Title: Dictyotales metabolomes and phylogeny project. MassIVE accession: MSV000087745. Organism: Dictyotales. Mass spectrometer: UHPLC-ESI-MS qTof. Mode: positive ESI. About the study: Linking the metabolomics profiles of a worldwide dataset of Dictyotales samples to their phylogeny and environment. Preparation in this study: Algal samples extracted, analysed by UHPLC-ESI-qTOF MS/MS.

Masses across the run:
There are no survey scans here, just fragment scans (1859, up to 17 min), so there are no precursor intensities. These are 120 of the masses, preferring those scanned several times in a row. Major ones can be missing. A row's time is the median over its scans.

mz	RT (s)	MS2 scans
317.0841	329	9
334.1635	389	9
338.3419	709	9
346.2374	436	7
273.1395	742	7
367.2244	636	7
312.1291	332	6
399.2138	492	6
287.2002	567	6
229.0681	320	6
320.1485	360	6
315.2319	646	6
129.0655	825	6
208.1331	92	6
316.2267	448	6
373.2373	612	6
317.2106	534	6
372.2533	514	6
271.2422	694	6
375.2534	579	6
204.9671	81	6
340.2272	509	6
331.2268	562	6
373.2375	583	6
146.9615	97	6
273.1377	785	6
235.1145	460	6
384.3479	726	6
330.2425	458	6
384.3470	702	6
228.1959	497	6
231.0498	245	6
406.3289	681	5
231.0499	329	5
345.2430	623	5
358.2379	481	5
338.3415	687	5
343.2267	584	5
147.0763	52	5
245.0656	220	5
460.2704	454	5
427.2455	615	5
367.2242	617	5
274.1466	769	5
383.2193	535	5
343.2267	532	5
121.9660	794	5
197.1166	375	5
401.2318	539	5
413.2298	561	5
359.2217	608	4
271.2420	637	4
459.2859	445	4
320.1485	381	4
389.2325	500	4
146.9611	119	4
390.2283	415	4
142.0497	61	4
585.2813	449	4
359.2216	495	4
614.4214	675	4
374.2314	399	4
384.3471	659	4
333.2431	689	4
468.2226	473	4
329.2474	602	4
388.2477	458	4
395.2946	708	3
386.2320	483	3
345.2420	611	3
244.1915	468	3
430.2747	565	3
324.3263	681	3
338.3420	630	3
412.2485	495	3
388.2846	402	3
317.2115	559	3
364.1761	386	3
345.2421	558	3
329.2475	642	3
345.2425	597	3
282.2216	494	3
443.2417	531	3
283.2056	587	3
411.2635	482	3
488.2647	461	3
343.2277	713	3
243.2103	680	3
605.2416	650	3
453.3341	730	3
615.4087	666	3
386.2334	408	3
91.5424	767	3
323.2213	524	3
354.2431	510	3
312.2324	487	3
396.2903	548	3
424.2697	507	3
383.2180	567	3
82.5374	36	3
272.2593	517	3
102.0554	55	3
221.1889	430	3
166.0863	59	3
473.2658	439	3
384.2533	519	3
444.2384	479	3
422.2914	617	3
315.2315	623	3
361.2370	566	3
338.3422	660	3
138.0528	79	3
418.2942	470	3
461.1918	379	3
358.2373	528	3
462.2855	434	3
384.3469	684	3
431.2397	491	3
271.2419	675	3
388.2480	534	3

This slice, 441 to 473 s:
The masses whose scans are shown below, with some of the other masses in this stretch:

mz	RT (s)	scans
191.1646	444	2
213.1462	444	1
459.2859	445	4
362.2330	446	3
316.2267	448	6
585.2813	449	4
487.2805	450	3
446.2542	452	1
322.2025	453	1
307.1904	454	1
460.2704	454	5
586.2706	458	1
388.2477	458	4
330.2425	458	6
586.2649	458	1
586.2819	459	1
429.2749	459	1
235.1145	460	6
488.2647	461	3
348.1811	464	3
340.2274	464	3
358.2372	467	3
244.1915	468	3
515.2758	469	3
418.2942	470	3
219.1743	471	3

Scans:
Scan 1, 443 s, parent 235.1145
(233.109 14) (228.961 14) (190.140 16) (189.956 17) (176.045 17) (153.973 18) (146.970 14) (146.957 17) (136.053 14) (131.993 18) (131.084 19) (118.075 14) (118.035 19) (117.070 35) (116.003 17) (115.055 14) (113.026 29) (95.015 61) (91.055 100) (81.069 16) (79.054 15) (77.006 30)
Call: By mass alone: 117.070 C9H9+, 91.055 C7H7+, 81.069 C6H9+, 79.054 C6H7+. Commonly read as 91.055 (benzyl or tropylium), though other structures fit. No confident formula. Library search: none.

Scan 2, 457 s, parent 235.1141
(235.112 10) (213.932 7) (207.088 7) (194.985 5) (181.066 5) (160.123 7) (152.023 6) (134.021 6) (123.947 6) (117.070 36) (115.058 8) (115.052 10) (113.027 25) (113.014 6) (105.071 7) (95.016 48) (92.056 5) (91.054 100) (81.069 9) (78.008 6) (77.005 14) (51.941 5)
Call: By mass alone: 117.070 C9H9+, 91.054 C7H7+. Commonly read as 91.054 (benzyl or tropylium), though other structures fit. No confident formula. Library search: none.

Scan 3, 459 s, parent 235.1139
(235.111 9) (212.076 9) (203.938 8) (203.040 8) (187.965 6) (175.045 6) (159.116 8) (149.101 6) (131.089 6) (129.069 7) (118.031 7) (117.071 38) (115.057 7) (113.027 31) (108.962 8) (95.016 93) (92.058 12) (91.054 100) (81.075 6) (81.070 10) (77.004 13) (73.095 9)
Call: By mass alone: 159.116 C12H15+, 91.054 C7H7+, 81.070 C6H9+. Commonly read as 91.054 (benzyl or tropylium), though other structures fit. No confident formula. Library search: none.

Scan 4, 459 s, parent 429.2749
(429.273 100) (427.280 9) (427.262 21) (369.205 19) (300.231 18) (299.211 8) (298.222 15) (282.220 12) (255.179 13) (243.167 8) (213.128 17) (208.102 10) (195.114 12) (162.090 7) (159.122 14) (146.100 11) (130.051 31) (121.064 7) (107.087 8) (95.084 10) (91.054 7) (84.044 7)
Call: Ion formula probably C25H37N2O4+. This ion alone may not settle the call.

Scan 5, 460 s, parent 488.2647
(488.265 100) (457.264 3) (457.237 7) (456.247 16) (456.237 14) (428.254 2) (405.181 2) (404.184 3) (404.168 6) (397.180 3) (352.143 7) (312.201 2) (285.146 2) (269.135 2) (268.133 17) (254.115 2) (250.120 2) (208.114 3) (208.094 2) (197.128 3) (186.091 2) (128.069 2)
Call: Neutral losses: CH4O to 456.237. No confident formula. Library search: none.

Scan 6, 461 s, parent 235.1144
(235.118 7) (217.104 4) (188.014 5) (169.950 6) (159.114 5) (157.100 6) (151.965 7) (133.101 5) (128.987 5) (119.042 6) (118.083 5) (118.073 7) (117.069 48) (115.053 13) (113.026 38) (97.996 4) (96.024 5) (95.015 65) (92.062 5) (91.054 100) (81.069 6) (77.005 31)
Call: By mass alone: 157.100 C12H13+, 133.101 C10H13+, 117.069 C9H9+, 91.054 C7H7+, 81.069 C6H9+. Commonly read as 91.054 (benzyl or tropylium), though other structures fit. No confident formula. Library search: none.

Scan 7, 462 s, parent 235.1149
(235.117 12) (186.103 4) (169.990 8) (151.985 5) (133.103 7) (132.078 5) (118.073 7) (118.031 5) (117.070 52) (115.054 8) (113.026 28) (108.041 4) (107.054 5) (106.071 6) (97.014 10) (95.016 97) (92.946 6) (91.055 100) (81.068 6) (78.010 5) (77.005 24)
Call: By mass alone: 117.070 C9H9+, 115.054 C9H7+, 91.055 C7H7+. Commonly read as 91.055 (benzyl or tropylium), though other structures fit. No confident formula. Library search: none.

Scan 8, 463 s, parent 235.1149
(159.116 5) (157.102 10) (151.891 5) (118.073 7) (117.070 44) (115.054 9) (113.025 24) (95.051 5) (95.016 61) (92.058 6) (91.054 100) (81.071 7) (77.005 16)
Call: By mass alone: 159.116 C12H15+, 157.102 C12H13+, 117.070 C9H9+, 115.054 C9H7+, 91.054 C7H7+. Commonly read as 91.054 (benzyl or tropylium), though other structures fit. No confident formula. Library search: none.

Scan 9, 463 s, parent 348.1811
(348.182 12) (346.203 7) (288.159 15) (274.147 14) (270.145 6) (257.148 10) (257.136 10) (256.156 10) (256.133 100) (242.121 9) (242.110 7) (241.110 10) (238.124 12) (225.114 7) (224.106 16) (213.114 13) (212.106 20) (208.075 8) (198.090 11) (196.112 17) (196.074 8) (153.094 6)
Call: Ion formula probably C19H26NO5+. This scan alone may not settle the call.
Fragment ions:
- 348.182 precursor
- 288.159 C17H22NO3+
- 256.133 C16H18NO2+
- 241.110 C15H15NO2+•
- 213.114 C14H15NO+•
- 212.106 C14H14NO+
- 198.090 C13H12NO+
- 196.112 C14H14N+

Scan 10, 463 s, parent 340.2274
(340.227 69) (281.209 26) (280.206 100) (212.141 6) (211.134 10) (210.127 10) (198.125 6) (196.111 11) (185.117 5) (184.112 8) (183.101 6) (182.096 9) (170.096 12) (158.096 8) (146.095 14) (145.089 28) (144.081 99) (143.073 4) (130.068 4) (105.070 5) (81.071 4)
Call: Ion C22H30NO2+, likely [M+H]+ of C22H29NO2; structure open.
Fragment ions:
- 340.227 precursor
- 280.206 C20H26N+
- 210.127 C15H16N+
- 184.112 C13H14N+
- 182.096 C13H12N+
- 170.096 C12H12N+
- 158.096 C11H12N+
- 145.089 C10H11N+•
- 144.081 C10H10N+
- 105.070 C8H9+
- 81.071 C6H9+

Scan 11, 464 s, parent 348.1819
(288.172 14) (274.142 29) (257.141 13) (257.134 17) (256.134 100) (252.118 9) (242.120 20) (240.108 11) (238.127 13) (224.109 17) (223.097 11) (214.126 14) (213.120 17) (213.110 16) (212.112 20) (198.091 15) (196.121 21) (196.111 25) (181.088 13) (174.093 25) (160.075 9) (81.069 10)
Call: Ion formula probably C19H26NO5+. This scan alone may not settle the call.

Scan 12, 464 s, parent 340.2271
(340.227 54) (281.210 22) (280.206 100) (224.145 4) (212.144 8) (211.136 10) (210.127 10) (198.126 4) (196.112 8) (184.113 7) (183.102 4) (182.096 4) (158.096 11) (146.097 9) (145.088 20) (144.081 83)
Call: Ion C22H30NO2+, likely [M+H]+ of C22H29NO2; structure open.
Fragment ions:
- 340.227 precursor
- 280.206 C20H26N+
- 224.145 C16H18N+
- 212.144 C15H18N+
- 210.127 C15H16N+
- 196.112 C14H14N+
- 184.113 C13H14N+
- 182.096 C13H12N+
- 158.096 C11H12N+
- 146.097 C10H12N+
- 145.088 C10H11N+•
- 144.081 C10H10N+

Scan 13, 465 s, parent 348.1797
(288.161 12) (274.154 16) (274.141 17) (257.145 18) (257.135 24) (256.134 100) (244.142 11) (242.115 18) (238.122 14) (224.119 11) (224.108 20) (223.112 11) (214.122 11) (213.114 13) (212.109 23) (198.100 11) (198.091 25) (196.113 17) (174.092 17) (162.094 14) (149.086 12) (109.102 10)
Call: Ion formula probably C19H26NO5+.
Fragment ions:
- 256.134 C16H18NO2+
- 242.115 C12H18O5+•
- 238.122 C16H16NO+
- 224.119 C16H16O+•
- 223.112 C16H15O+
- 214.122 C14H16NO+
- 213.114 C14H15NO+•
- 198.091 C13H12NO+
- 196.113 C14H14N+
- 174.092 C11H12NO+

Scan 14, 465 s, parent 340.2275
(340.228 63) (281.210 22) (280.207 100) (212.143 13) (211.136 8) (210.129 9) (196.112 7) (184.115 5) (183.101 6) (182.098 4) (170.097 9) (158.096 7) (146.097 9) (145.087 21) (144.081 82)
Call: Ion C22H30NO2+, likely [M+H]+ of C22H29NO2; structure open.
Fragment ions:
- 340.228 precursor
- 280.207 C20H26N+
- 212.143 C15H18N+
- 196.112 C14H14N+
- 170.097 C12H12N+
- 158.096 C11H12N+
- 146.097 C10H12N+
- 144.081 C10H10N+

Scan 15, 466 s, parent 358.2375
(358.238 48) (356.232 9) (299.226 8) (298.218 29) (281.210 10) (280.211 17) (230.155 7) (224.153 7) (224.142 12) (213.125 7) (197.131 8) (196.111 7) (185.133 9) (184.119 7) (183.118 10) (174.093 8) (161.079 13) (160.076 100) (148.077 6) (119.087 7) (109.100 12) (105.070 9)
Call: Ion C22H32NO3+, likely [M+H]+ of C22H31NO3; structure open.
Fragment ions:
- 298.218 C20H28NO+
- 281.210 C17H29O3+
- 230.155 C15H20NO+
- 224.142 C16H18N+
- 196.111 C14H14N+
- 185.133 C14H17+
- 160.076 C10H10NO+
- 109.100 C8H13+
- 105.070 C8H9+

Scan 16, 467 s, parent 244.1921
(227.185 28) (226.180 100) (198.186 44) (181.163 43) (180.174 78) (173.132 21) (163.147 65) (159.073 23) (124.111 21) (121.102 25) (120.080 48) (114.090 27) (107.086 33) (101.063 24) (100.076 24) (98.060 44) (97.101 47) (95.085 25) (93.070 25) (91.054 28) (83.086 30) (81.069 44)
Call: Neutral losses: CH2O2 to 198.186. By mass alone: 173.132 C13H17+, 97.101 C7H13+, 95.085 C7H11+, 83.086 C6H11+, 81.069 C6H9+. No confident formula. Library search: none.

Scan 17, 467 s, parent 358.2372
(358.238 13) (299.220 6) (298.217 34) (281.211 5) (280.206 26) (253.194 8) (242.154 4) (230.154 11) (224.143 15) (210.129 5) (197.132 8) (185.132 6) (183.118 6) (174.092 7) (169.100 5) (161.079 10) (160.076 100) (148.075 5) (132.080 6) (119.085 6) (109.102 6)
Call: Ion C22H32NO3+, likely [M+H]+ of C22H31NO3; structure open.
Fragment ions:
- 358.238 precursor
- 298.217 C20H28NO+
- 280.206 C20H26N+
- 253.194 C19H25+
- 242.154 C16H20NO+
- 230.154 C15H20NO+
- 224.143 C16H18N+
- 197.132 C15H17+
- 185.132 C14H17+
- 183.118 C14H15+
- 174.092 C11H12NO+
- 160.076 C10H10NO+
- 148.075 C9H10NO+
- 132.080 C9H10N+
- 119.085 C9H11+
- 109.102 C8H13+

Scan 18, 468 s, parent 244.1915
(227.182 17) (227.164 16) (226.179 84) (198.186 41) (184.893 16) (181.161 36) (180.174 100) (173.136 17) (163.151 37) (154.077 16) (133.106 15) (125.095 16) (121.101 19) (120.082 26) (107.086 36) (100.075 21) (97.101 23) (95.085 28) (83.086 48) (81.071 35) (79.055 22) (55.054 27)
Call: Ion C13H26NO3+, likely [M+H]+ of C13H25NO3; structure open. Likely class: Fatty Acyls.
Ranked candidates for C13H25NO3 [M+H]+:
- 13-amino-13-oxotridecanoic acid, NC(=O)CCCCCCCCCCCC(=O)O (in silico) (21%)
- not listed (79%)
Fragment ions:
- 227.164 C13H23O3+
- 226.179 C13H24NO2+
- 180.174 C12H22N+
- 125.095 C8H13O+
- 121.101 C9H13+
- 120.082 C8H10N+
- 107.086 C8H11+
- 100.075 C5H10NO+
- 97.101 C7H13+
- 95.085 C7H11+
- 83.086 C6H11+
- 55.054 C4H7+

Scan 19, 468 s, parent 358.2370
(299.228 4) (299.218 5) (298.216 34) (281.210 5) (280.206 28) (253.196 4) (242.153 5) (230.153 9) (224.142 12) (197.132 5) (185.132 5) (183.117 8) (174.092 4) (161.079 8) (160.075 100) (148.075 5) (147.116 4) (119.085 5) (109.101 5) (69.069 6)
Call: Ion C22H32NO3+, likely [M+H]+ of C22H31NO3; structure open.
Fragment ions:
- 298.216 C20H28NO+
- 280.206 C20H26N+
- 253.196 C19H25+
- 242.153 C16H20NO+
- 230.153 C15H20NO+
- 224.142 C16H18N+
- 197.132 C15H17+
- 185.132 C14H17+
- 183.117 C14H15+
- 174.092 C11H12NO+
- 160.075 C10H10NO+
- 148.075 C9H10NO+
- 147.116 C11H15+
- 119.085 C9H11+
- 109.101 C8H13+
- 69.069 C5H9+

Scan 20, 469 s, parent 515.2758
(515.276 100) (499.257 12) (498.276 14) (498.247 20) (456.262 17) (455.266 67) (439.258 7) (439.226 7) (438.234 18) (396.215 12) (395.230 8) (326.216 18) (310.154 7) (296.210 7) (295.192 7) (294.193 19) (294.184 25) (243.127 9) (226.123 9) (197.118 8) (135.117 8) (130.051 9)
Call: By mass alone: 135.117 C10H15+, 130.051 C5H8NO3+. No confident formula. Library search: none.

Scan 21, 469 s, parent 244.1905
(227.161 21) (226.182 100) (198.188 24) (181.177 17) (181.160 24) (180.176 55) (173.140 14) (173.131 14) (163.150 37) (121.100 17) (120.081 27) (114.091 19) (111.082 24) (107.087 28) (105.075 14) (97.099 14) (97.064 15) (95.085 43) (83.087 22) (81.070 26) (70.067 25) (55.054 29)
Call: Ion C13H26NO3+, likely [M+H]+ of C13H25NO3; structure open.

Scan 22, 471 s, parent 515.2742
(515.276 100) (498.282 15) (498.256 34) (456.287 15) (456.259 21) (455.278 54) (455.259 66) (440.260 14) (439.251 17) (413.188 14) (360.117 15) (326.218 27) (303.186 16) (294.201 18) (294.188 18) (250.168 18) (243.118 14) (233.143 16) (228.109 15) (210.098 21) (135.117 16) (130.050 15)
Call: By mass alone: 135.117 C10H15+, 130.050 C5H8NO3+. No confident formula. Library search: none.

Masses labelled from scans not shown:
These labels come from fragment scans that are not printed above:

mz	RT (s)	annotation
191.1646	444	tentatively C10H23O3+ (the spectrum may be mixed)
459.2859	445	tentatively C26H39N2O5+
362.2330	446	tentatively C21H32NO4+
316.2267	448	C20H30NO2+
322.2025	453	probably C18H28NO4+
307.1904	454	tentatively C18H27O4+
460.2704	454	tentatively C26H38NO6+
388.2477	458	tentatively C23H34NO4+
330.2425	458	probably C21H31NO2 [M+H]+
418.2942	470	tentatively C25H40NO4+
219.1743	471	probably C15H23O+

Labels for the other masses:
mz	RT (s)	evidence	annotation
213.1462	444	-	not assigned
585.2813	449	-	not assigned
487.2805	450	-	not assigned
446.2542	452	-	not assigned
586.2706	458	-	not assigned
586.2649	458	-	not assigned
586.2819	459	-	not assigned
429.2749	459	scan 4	tentatively C25H37N2O4+
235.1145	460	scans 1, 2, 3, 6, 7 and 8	not assigned
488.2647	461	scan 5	not assigned
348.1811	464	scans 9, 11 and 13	tentatively C19H26NO5+
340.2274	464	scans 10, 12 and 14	probably C22H29NO2 [M+H]+
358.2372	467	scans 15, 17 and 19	probably C22H31NO3 [M+H]+
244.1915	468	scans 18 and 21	probably C13H25NO3 [M+H]+
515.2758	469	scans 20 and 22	not assigned